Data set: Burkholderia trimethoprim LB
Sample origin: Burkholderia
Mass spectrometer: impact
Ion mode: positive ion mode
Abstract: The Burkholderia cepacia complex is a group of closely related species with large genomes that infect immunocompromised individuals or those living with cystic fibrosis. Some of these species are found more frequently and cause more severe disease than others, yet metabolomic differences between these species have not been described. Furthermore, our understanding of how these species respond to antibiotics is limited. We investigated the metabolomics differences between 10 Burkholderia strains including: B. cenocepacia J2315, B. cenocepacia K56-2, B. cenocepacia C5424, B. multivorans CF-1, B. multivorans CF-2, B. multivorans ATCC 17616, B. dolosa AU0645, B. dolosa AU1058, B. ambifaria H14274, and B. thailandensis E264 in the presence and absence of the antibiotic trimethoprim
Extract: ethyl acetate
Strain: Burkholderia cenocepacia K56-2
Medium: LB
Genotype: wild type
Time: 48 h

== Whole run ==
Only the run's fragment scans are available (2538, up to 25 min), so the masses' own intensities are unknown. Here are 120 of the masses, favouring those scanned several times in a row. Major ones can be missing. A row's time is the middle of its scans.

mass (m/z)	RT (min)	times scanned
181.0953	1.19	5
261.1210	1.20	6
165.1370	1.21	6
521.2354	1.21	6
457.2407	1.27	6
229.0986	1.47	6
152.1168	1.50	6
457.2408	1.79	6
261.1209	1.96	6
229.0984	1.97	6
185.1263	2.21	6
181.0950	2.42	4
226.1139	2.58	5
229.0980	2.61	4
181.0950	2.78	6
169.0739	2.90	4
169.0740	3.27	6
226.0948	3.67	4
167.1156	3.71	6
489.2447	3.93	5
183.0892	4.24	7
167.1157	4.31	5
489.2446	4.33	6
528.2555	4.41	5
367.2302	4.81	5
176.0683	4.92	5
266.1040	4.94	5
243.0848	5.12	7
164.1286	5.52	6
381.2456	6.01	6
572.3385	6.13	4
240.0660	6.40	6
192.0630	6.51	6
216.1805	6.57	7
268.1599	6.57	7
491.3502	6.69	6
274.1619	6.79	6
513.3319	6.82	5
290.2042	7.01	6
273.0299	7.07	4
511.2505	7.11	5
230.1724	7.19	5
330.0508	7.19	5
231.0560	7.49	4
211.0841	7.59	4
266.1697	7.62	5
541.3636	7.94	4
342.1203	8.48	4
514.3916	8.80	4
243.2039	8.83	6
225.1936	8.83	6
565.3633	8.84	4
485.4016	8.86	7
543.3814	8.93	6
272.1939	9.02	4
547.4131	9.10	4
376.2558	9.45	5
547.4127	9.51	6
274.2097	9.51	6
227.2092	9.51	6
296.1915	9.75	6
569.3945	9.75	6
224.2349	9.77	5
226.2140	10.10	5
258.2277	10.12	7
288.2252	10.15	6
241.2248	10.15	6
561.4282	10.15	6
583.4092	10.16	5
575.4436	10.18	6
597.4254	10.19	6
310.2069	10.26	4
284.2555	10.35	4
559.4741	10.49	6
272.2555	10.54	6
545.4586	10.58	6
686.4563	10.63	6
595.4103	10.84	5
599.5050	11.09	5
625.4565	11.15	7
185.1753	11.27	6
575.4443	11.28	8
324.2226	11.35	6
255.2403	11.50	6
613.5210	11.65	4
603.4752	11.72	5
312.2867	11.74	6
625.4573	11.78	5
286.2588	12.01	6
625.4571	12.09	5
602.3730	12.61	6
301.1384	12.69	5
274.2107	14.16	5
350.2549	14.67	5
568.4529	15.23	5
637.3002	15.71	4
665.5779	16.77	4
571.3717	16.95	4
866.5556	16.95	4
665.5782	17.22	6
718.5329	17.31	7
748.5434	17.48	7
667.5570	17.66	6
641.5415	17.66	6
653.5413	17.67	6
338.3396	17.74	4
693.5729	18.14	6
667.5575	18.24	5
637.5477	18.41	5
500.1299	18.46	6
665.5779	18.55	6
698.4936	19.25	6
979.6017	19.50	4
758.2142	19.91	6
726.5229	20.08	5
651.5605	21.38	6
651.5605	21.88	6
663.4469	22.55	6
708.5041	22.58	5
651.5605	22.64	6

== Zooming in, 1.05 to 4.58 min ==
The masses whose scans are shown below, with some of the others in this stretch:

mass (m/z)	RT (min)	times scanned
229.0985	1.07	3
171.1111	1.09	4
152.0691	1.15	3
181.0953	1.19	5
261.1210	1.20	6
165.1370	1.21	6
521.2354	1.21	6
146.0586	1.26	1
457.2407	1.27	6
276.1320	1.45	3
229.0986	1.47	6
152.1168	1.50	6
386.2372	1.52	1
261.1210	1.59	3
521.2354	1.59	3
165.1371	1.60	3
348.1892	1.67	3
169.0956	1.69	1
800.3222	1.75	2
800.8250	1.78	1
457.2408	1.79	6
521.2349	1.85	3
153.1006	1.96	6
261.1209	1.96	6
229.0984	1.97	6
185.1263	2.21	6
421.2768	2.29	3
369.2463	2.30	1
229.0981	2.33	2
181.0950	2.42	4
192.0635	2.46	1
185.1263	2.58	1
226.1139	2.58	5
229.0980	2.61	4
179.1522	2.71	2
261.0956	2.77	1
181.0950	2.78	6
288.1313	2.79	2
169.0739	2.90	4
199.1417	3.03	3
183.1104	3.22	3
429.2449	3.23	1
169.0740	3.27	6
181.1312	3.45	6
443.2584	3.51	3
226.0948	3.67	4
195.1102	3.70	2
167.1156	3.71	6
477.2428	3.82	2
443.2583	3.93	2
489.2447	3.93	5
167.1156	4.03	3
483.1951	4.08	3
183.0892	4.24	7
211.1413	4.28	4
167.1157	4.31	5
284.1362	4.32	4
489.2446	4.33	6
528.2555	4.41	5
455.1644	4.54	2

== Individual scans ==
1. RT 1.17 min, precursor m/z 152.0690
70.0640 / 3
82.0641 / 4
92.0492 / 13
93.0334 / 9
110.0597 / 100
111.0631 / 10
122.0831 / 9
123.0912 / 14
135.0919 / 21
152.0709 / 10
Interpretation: C8H10NO2+; most likely C8H9NO2 as [M+H]+. No structure assigned.
Peaks: 92.0492 = C6H6N+ loss of C2H4O2; 93.0334 = C6H5O+ loss of C2H5NO; 110.0597 = C6H8NO+ loss of C2H2O; 152.0709 = precursor
Ranked candidates for C8H9NO2 [M+H]+: Acetaminophen, CC(=O)Nc1ccc(O)cc1, p=0.42; 2-Acetamidophenol, CC(=O)Nc1ccccc1O, p=0.18; other, p=0.40

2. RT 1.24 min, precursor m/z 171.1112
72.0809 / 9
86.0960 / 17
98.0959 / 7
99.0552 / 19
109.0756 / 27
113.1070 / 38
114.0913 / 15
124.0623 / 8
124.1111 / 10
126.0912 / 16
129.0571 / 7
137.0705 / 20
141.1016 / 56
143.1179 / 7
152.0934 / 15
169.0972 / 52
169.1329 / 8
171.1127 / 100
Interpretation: C8H15N2O2+; most likely C8H14N2O2 as [M+H]+. No structure assigned.
Peaks: 72.0809 = C4H10N+ loss of C4H5NO2; 86.0960 = C5H12N+ loss of C3H3NO2; 98.0959 = C6H12N+ loss of C2H3NO2; 99.0552 = C4H7N2O+ loss of C4H8O; 109.0756 = C6H9N2+ loss of C2H6O2; 113.1070 = C6H13N2+ loss of C2H2O2; 114.0913 = C6H12NO+ loss of C2H3NO; 124.0623 = C6H8N2O+•; 126.0912 = C7H12NO+ loss of CH3NO; 137.0705 = C7H9N2O+; 141.1016 = C7H13N2O+ loss of CH2O; 143.1179 = C7H15N2O+ loss of CO; 152.0934 = C8H12N2O+•; 171.1127 = precursor

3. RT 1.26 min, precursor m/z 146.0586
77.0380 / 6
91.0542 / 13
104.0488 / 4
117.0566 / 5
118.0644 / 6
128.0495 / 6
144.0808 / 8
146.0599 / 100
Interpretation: Ion formula C9H8NO+; adduct and structure open.
Peaks: 77.0380 = C6H5+ loss of C3H3NO; 91.0542 = C7H7+ loss of C2HNO; 104.0488 = C7H6N+ loss of C2H2O; 117.0566 = C8H7N+•; 118.0644 = C8H8N+ loss of CO; 128.0495 = C9H6N+ loss of H2O; 146.0599 = precursor

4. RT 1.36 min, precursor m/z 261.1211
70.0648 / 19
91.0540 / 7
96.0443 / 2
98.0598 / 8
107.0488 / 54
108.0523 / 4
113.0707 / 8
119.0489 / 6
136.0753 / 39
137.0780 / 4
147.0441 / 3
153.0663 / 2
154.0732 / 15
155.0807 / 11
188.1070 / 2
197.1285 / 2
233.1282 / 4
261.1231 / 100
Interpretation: Neutral formula C14H16N2O3 ([M+H]+); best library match cyclo(tyrosyl-prolyl), SMILES O=C1C(Cc2ccc(O)cc2)N=C(O)C2CCCN12.
Peaks: 70.0648 = C4H8N+ pyrrolinium (proline/pyrrolidine immonium); 91.0540 = C7H7+ benzyl/tropylium; 98.0598 = C5H8NO+; 107.0488 = C7H7O+ hydroxybenzyl; 113.0707 = C5H9N2O+; 119.0489 = C8H7O+; 136.0753 = C8H10NO+ tyrosine immonium; 147.0441 = C9H7O2+; 153.0663 = C7H9N2O2+; 154.0732 = C7H10N2O2+•; 155.0807 = C7H11N2O2+; 188.1070 = C12H14NO+ loss of C2H3NO2; 233.1282 = C13H17N2O2+ loss of CO; 261.1231 = precursor

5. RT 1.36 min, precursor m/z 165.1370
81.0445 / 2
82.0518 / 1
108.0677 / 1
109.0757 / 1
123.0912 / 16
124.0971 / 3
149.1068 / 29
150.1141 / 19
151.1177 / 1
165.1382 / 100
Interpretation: C10H17N2+; most likely C10H16N2 as [M+H]+. No structure assigned.
Peaks: 81.0445 = C4H5N2+ loss of C6H12; 123.0912 = C7H11N2+ loss of C3H6; 149.1068 = C9H13N2+ loss of CH4; 150.1141 = C9H14N2+•; 165.1382 = precursor
Ranked candidates for C10H16N2 [M+H]+: CC(C)c1cnc2n1CCCC2, p=0.07; 2,5-Diisopropyl-pyrazine, CC(C)c1cnc(C(C)C)cn1, p=0.04; other, p=0.89

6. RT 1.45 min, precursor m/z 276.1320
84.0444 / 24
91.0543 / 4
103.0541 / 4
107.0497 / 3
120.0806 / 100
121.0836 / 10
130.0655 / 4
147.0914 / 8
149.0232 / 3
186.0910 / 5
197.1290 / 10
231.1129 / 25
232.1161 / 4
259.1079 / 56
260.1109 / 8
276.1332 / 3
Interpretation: Ion formula C14H18N3O3+; adduct and structure open.
Peaks: 84.0444 = C4H6NO+; 91.0543 = C7H7+; 103.0541 = C8H7+; 120.0806 = C8H10N+; 147.0914 = C9H11N2+; 186.0910 = C12H12NO+ loss of C2H6N2O2; 231.1129 = C13H15N2O2+ loss of CH3NO; 259.1079 = C14H15N2O3+ loss of NH3; 276.1332 = precursor

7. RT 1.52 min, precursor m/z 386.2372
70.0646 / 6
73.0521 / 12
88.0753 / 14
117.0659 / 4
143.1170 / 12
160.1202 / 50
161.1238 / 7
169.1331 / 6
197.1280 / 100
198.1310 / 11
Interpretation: By mass alone: 169.1331 C9H17N2O+, 88.0753 C4H10NO+, 70.0646 C4H8N+. Tentative formulas, best first: C17H32N5O5+ 0.13. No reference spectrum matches.

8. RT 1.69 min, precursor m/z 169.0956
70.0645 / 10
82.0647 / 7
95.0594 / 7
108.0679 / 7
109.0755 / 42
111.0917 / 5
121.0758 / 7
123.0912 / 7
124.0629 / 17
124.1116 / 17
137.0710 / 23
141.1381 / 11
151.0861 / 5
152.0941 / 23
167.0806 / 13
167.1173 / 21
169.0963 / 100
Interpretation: Best ion formula, uncertain: C8H13N2O2+. Another ion of the same compound would help confirm this.
Peaks: 70.0645 = C4H8N+ loss of C4H5NO2; 82.0647 = C5H8N+ loss of C3H5NO2; 95.0594 = C5H7N2+ loss of C3H6O2; 108.0679 = C6H8N2+•; 109.0755 = C6H9N2+ loss of C2H4O2; 111.0917 = C6H11N2+ loss of C2H2O2; 121.0758 = C7H9N2+ loss of CH4O2; 123.0912 = C7H11N2+ loss of CH2O2; 124.0629 = C6H8N2O+•; 137.0710 = C7H9N2O+ loss of CH4O; 151.0861 = C8H11N2O+ loss of H2O; 152.0941 = C8H12N2O+•; 169.0963 = precursor

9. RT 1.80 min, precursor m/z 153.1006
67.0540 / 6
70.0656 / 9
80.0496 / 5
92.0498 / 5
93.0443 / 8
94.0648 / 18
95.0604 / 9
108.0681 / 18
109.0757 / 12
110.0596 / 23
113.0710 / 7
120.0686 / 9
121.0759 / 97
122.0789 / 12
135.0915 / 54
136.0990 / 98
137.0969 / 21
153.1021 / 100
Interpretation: Ion formula C8H13N2O+; adduct and structure open.
Peaks: 67.0540 = C5H7+ loss of C3H6N2O; 70.0656 = C4H8N+ loss of C4H5NO; 80.0496 = C5H6N+ loss of C3H7NO; 92.0498 = C6H6N+ loss of C2H7NO; 93.0443 = C5H5N2+ loss of C3H8O; 94.0648 = C6H8N+ loss of C2H5NO; 95.0604 = C5H7N2+ loss of C3H6O; 108.0681 = C6H8N2+•; 109.0757 = C6H9N2+ loss of C2H4O; 110.0596 = C6H8NO+ loss of C2H5N; 113.0710 = C5H9N2O+ loss of C3H4; 121.0759 = C7H9N2+ loss of CH4O; 135.0915 = C8H11N2+ loss of H2O; 136.0990 = C8H12N2+•; 153.1021 = precursor

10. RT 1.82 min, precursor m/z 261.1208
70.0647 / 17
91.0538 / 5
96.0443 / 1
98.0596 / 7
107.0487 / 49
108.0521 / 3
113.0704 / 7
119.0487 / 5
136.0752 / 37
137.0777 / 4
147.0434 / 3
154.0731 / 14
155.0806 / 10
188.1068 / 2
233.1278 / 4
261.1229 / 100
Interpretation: Level 2: cyclo(tyrosyl-prolyl) | C14H16N2O3 | [M+H]+ | c1cc(CC2N=C(O)C3CCCN3C2=O)ccc1O.
Peaks: 70.0647 = C4H8N+ pyrrolinium (proline/pyrrolidine immonium); 91.0538 = C7H7+ benzyl/tropylium; 98.0596 = C5H8NO+; 107.0487 = C7H7O+ hydroxybenzyl; 113.0704 = C5H9N2O+; 119.0487 = C8H7O+; 136.0752 = C8H10NO+ tyrosine immonium; 147.0434 = C9H7O2+; 154.0731 = C7H10N2O2+•; 155.0806 = C7H11N2O2+; 188.1068 = C12H14NO+ loss of C2H3NO2; 233.1278 = C13H17N2O2+ loss of CO; 261.1229 = precursor

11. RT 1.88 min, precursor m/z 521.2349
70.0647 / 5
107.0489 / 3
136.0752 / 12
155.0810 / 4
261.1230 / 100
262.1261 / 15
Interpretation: Ion formula C28H33N4O6+; adduct and structure open.
Peaks: 70.0647 = C4H8N+; 136.0752 = C8H10NO+; 155.0810 = C7H11N2O2+; 261.1230 = C14H17N2O3+

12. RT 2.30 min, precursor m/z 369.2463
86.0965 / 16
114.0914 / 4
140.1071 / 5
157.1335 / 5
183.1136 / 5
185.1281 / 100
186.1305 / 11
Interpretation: Ion formula C18H33N4O4+; adduct and structure open.
Peaks: 86.0965 = C5H12N+; 114.0914 = C6H12NO+; 140.1071 = C8H14NO+; 157.1335 = C8H17N2O+; 185.1281 = C9H17N2O2+

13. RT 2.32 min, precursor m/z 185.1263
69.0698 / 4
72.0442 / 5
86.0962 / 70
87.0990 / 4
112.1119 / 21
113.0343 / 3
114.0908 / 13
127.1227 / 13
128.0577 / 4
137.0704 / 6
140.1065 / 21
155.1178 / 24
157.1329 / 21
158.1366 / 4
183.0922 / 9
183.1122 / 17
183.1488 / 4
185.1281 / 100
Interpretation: C9H17N2O2+; most likely C9H16N2O2 as [M+H]+. No structure assigned.
Peaks: 69.0698 = C5H9+; 72.0442 = C3H6NO+; 86.0962 = C5H12N+ loss of C4H5NO2; 112.1119 = C7H14N+ loss of C2H3NO2; 113.0343 = C4H5N2O2+ loss of C5H12; 114.0908 = C6H12NO+ loss of C3H5NO; 127.1227 = C7H15N2+ loss of C2H2O2; 137.0704 = C7H9N2O+; 140.1065 = C8H14NO+ loss of CH3NO; 155.1178 = C8H15N2O+ loss of CH2O; 157.1329 = C8H17N2O+ loss of CO; 185.1281 = precursor
Ranked candidates for C9H16N2O2 [M+H]+: 3-methyl-6-(2-methylpropyl)piperazine-2,5-dione, CC(C)CC1NC(=O)C(C)NC1=O, p=0.26; 3-[(2S)-Butan-2-yl]-6-methylpiperazine-2,5-dione, CCC(C)C1NC(=O)C(C)NC1=O, p=0.09; other, p=0.65

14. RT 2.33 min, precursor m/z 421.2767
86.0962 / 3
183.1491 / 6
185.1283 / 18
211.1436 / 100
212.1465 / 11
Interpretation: Ion formula C22H37N4O4+; adduct and structure open.
Peaks: 183.1491 = C10H19N2O+; 185.1283 = C9H17N2O2+; 211.1436 = C11H19N2O2+

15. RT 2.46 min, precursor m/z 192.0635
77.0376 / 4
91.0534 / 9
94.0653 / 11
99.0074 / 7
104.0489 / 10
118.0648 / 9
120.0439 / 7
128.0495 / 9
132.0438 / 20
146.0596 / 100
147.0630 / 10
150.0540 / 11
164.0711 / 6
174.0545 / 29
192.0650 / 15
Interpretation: C10H10NO3+; most likely C10H9NO3 as [M+H]+. No structure assigned.
Peaks: 77.0376 = C6H5+; 91.0534 = C7H7+; 94.0653 = C6H8N+ loss of C4H2O3; 99.0074 = C4H3O3+ loss of C6H7N; 104.0489 = C7H6N+ loss of C3H4O3; 118.0648 = C8H8N+ loss of C2H2O3; 120.0439 = C7H6NO+ loss of C3H4O2; 128.0495 = C9H6N+ loss of CH2O2 + H2O; 132.0438 = C8H6NO+ loss of C2H4O2; 146.0596 = C9H8NO+ loss of CH2O2; 150.0540 = C8H8NO2+ loss of C2H2O; 164.0711 = C9H10NO2+ loss of CO; 174.0545 = C10H8NO2+ loss of H2O; 192.0650 = precursor

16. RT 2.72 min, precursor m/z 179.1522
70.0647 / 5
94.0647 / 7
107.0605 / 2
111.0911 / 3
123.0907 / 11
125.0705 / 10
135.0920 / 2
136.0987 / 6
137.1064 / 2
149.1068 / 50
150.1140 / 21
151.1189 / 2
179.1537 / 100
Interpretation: C11H19N2+; most likely C11H18N2 as [M+H]+. No structure assigned.
Peaks: 70.0647 = C4H8N+; 94.0647 = C6H8N+ loss of C5H11N; 107.0605 = C6H7N2+ loss of C5H12; 111.0911 = C6H11N2+ loss of C5H8; 123.0907 = C7H11N2+ loss of C4H8; 135.0920 = C8H11N2+ loss of C3H8; 136.0987 = C8H12N2+•; 137.1064 = C8H13N2+ loss of C3H6; 149.1068 = C9H13N2+ loss of C2H6; 150.1140 = C9H14N2+•; 179.1537 = precursor
Ranked candidates for C11H18N2 [M+H]+: 2-butan-2-yl-3,5,6-trimethylpyrazine, CCC(C)c1nc(C)c(C)nc1C, p=0.27; CCC(C)c1cnc(C(C)C)cn1, p=0.10; CCCc1nc(C)c(CC)nc1C (in silico), p=0.04; other, p=0.59

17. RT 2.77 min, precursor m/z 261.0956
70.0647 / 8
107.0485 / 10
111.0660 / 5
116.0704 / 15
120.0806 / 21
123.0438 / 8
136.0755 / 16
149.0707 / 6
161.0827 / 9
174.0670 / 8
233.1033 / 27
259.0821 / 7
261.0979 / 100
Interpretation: Ion formula C12H13N4O3+; adduct and structure open.
Peaks: 70.0647 = C4H8N+; 107.0485 = C7H7O+; 111.0660 = C4H7N4+; 120.0806 = C8H10N+; 123.0438 = C7H7O2+; 136.0755 = C8H10NO+; 149.0707 = C8H9N2O+; 161.0827 = C10H11NO+•; 233.1033 = C11H13N4O2+ loss of CO; 261.0979 = precursor

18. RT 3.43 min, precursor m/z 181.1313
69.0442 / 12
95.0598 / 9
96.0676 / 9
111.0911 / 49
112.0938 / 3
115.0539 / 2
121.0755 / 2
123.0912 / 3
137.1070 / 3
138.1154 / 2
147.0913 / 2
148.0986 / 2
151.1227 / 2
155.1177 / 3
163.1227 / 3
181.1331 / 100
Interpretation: C10H17N2O+; most likely C10H16N2O as [M+H]+. No structure assigned.
Peaks: 69.0442 = C3H5N2+; 95.0598 = C5H7N2+ loss of C5H10O; 111.0911 = C6H11N2+ loss of C4H6O; 121.0755 = C7H9N2+ loss of C3H8O; 123.0912 = C7H11N2+ loss of C3H6O; 137.1070 = C8H13N2+ loss of C2H4O; 155.1177 = C8H15N2O+ loss of C2H2; 163.1227 = C10H15N2+ loss of H2O; 181.1331 = precursor
Ranked candidates for C10H16N2O [M+H]+: 2-(2-propan-2-ylimidazol-1-yl)cyclobutan-1-ol, CC(C)c1nccn1C1CCC1O, p=0.12; other, p=0.88

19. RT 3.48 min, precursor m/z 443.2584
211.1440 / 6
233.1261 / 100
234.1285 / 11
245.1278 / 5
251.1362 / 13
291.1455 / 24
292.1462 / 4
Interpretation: Ion formula C22H36N4NaO4+; adduct and structure open.
Peaks: 211.1440 = C11H19N2O2+; 233.1261 = C11H18N2NaO2+; 245.1278 = C14H17N2O2+; 251.1362 = C11H20N2NaO3+

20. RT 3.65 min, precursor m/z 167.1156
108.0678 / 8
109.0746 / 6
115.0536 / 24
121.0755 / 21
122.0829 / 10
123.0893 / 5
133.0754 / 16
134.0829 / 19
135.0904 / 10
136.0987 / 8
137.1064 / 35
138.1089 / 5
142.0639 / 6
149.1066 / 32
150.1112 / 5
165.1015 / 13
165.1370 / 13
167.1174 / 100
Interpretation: C9H15N2O+; most likely C9H14N2O as [M+H]+. No structure assigned.
Peaks: 108.0678 = C6H8N2+•; 121.0755 = C7H9N2+ loss of C2H6O; 122.0829 = C7H10N2+•; 133.0754 = C8H9N2+; 134.0829 = C8H10N2+•; 135.0904 = C8H11N2+ loss of CH4O; 136.0987 = C8H12N2+•; 137.1064 = C8H13N2+ loss of CH2O; 149.1066 = C9H13N2+ loss of H2O; 167.1174 = precursor

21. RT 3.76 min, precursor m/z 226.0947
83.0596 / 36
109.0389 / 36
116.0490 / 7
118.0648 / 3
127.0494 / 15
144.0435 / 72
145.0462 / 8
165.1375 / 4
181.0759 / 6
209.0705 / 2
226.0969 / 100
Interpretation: C13H12N3O+; most likely C13H11N3O as [M+H]+. No structure assigned. Class: Indoles and derivatives.
Peaks: 83.0596 = C4H7N2+; 109.0389 = C5H5N2O+; 116.0490 = C8H6N+; 144.0435 = C9H6NO+ loss of C4H6N2; 181.0759 = C12H9N2+ loss of CH3NO; 226.0969 = precursor
Ranked candidates for C13H11N3O [M+H]+: 1H-indol-3-yl-(1-methylimidazol-2-yl)methanone, Cn1ccnc1C(=O)c1c[nH]c2ccccc12, p=0.10; other, p=0.90

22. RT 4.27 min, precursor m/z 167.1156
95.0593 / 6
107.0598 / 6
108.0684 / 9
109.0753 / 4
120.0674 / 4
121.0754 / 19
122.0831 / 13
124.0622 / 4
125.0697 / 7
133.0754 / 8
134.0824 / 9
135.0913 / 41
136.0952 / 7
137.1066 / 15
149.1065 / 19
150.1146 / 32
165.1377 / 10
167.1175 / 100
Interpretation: C9H15N2O+; most likely C9H14N2O as [M+H]+. No structure assigned.
Peaks: 95.0593 = C5H7N2+ loss of C4H8O; 107.0598 = C6H7N2+ loss of C3H8O; 108.0684 = C6H8N2+•; 109.0753 = C6H9N2+ loss of C3H6O; 120.0674 = C7H8N2+•; 121.0754 = C7H9N2+ loss of C2H6O; 122.0831 = C7H10N2+•; 124.0622 = C6H8N2O+•; 125.0697 = C6H9N2O+ loss of C3H6; 133.0754 = C8H9N2+; 135.0913 = C8H11N2+ loss of CH4O; 137.1066 = C8H13N2+ loss of CH2O; 149.1065 = C9H13N2+ loss of H2O; 150.1146 = C9H14N2+•; 167.1175 = precursor

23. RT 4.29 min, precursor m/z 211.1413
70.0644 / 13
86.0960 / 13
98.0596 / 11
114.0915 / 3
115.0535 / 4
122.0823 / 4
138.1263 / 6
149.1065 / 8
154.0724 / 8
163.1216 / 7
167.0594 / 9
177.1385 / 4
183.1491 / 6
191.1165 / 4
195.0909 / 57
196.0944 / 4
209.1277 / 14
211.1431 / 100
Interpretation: Ion formula C11H19N2O2+; adduct and structure open.

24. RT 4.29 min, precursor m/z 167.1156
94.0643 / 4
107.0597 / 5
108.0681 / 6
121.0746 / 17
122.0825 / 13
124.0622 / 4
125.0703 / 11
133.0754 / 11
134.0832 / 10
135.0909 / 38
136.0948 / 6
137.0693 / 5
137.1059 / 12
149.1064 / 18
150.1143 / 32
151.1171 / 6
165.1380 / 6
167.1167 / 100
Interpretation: C9H15N2O+; most likely C9H14N2O as [M+H]+. No structure assigned.
Peaks: 94.0643 = C6H8N+ loss of C3H7NO; 107.0597 = C6H7N2+ loss of C3H8O; 108.0681 = C6H8N2+•; 122.0825 = C7H10N2+•; 124.0622 = C6H8N2O+•; 125.0703 = C6H9N2O+ loss of C3H6; 133.0754 = C8H9N2+; 134.0832 = C8H10N2+•; 135.0909 = C8H11N2+ loss of CH4O; 149.1064 = C9H13N2+ loss of H2O; 150.1143 = C9H14N2+•; 167.1167 = precursor

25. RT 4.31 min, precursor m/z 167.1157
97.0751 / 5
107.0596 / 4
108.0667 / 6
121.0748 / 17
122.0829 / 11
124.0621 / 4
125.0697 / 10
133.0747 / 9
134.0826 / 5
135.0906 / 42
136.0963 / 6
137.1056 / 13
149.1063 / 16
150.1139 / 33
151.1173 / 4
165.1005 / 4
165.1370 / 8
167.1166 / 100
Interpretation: Best ion formula, uncertain: C9H15N2O+. A better scan would help confirm this.
Peaks: 97.0751 = C5H9N2+ loss of C4H6O; 107.0596 = C6H7N2+ loss of C3H8O; 121.0748 = C7H9N2+ loss of C2H6O; 122.0829 = C7H10N2+•; 125.0697 = C6H9N2O+ loss of C3H6; 133.0747 = C8H9N2+; 134.0826 = C8H10N2+•; 135.0906 = C8H11N2+ loss of CH4O; 149.1063 = C9H13N2+ loss of H2O; 150.1139 = C9H14N2+•; 167.1166 = precursor
Ranked candidates for C9H14N2O [M+H]+: 3-Isobutyl-2-methoxypyrazine, COc1nccnc1CC(C)C, p=0.27; 5-methyl-3-(2-methylpropyl)-1H-pyrazin-2-one, Cc1c[nH]c(=O)c(CC(C)C)n1, p=0.05; 1-methyl-3-(2-methylpropyl)pyrazin-2-one, CC(C)Cc1nccn(C)c1=O, p=0.03; other, p=0.65

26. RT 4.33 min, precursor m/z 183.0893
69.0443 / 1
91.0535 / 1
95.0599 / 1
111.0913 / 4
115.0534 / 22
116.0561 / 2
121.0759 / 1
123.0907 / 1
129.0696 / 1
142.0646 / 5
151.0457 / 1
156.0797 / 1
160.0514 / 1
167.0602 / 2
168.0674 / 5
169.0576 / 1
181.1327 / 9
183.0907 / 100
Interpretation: Likely Harman, Cc1nccc2c1[nH]c1ccccc12 (C12H10N2, [M+H]+).
Peaks: 69.0443 = C3H5N2+; 91.0535 = C7H7+ loss of C5H4N2; 95.0599 = C5H7N2+ loss of C7H4; 115.0534 = C9H7+ loss of C3H4N2; 129.0696 = C10H9+ loss of C2H2N2; 142.0646 = C10H8N+ loss of C2H3N; 156.0797 = C11H10N+ loss of HCN; 167.0602 = C11H7N2+ loss of CH4; 168.0674 = C11H8N2+•; 183.0907 = precursor
Ranked candidates for C12H10N2 [M+H]+: Harman, Cc1nccc2c1[nH]c1ccccc12, p=0.83; other, p=0.17

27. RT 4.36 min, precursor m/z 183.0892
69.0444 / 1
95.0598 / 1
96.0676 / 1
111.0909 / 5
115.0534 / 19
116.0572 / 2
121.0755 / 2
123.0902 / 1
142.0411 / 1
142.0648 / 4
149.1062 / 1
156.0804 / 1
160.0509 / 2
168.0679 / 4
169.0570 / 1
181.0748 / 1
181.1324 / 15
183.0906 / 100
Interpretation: Likely Harman, Cc1nccc2c1[nH]c1ccccc12 (C12H10N2, [M+H]+).
Peaks: 69.0444 = C3H5N2+; 95.0598 = C5H7N2+ loss of C7H4; 115.0534 = C9H7+ loss of C3H4N2; 142.0648 = C10H8N+ loss of C2H3N; 156.0804 = C11H10N+ loss of HCN; 168.0679 = C11H8N2+•; 183.0906 = precursor
Ranked candidates for C12H10N2 [M+H]+: Harman, Cc1nccc2c1[nH]c1ccccc12, p=0.82; other, p=0.18

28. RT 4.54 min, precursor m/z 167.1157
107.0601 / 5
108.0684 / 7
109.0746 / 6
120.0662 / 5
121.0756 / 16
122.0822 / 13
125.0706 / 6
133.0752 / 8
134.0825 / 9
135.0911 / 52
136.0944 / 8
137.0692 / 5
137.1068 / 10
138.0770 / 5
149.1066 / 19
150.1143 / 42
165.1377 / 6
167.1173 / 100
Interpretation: C9H15N2O+; most likely C9H14N2O as [M+H]+. No structure assigned.
Peaks: 107.0601 = C6H7N2+ loss of C3H8O; 108.0684 = C6H8N2+•; 121.0756 = C7H9N2+ loss of C2H6O; 125.0706 = C6H9N2O+ loss of C3H6; 133.0752 = C8H9N2+; 135.0911 = C8H11N2+ loss of CH4O; 137.1068 = C8H13N2+ loss of CH2O; 149.1066 = C9H13N2+ loss of H2O; 150.1143 = C9H14N2+•; 167.1173 = precursor

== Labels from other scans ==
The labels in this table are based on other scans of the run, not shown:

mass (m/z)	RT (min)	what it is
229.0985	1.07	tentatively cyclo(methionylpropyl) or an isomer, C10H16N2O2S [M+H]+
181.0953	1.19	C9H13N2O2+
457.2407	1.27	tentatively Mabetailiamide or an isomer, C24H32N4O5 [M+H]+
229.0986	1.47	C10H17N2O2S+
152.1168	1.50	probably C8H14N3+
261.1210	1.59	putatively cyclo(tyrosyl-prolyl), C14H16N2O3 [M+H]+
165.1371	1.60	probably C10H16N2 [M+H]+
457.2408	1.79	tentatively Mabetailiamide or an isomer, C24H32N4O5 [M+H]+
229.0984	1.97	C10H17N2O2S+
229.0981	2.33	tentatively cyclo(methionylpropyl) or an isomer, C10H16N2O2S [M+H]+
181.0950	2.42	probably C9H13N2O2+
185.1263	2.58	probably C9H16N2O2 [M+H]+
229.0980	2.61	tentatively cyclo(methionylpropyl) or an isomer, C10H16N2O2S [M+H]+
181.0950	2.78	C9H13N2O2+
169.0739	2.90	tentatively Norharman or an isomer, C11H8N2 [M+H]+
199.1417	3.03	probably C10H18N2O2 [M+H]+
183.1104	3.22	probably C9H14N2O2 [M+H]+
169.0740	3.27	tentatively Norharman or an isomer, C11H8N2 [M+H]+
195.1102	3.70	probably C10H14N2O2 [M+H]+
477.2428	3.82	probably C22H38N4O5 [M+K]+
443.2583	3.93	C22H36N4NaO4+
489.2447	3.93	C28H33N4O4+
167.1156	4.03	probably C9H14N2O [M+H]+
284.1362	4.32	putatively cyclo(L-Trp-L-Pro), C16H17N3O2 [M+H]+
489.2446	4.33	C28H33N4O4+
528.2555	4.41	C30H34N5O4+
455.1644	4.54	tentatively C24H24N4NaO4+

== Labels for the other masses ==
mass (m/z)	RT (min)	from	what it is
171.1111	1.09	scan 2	probably C8H14N2O2 [M+H]+
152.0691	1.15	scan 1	probably C8H9NO2 [M+H]+
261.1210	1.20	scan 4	putatively cyclo(tyrosyl-prolyl), C14H16N2O3 [M+H]+
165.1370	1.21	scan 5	probably C10H16N2 [M+H]+
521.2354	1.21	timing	probably [2M+H]+ of the molecule that gives 261.1210 (putatively cyclo(tyrosyl-prolyl))
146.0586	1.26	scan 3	C9H8NO+
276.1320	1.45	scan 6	C14H18N3O3+
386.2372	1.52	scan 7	unknown
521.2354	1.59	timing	probably [2M+H]+ of the molecule that gives 261.1210 (putatively cyclo(tyrosyl-prolyl))
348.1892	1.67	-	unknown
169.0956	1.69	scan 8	tentatively C8H13N2O2+
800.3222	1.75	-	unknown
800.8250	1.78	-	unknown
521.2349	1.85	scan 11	C28H33N4O6+
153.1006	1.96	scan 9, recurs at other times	C8H13N2O+ (perhaps background, or a peak's tail)
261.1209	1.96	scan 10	putatively cyclo(tyrosyl-prolyl), C14H16N2O3 [M+H]+
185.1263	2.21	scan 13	probably C9H16N2O2 [M+H]+
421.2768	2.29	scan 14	C22H37N4O4+
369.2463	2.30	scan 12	C18H33N4O4+
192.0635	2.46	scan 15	probably C10H9NO3 [M+H]+
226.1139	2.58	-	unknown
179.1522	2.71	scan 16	probably C11H18N2 [M+H]+
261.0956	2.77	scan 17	C12H13N4O3+
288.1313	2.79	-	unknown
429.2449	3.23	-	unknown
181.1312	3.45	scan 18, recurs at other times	probably C10H16N2O [M+H]+ (perhaps background, or a peak's tail)
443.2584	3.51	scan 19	C22H36N4NaO4+
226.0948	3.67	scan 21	probably C13H11N3O [M+H]+
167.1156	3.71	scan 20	probably C9H14N2O [M+H]+
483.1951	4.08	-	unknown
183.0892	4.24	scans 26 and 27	likely Harman, C12H10N2 [M+H]+
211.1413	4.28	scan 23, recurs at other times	probably C11H19N2O2+ (perhaps background, or a peak's tail)
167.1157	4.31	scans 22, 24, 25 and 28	probably C9H14N2O [M+H]+

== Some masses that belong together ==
- At 1.20 min, 2 masses probably come from one molecule, putatively cyclo(tyrosyl-prolyl) (C14H16N2O3): 261.1210 [M+H]+ and 521.2354 [2M+H]+.
- At 1.59 min, 2 masses probably come from one molecule, putatively cyclo(tyrosyl-prolyl) (C14H16N2O3): 261.1210 [M+H]+ and 521.2354 [2M+H]+.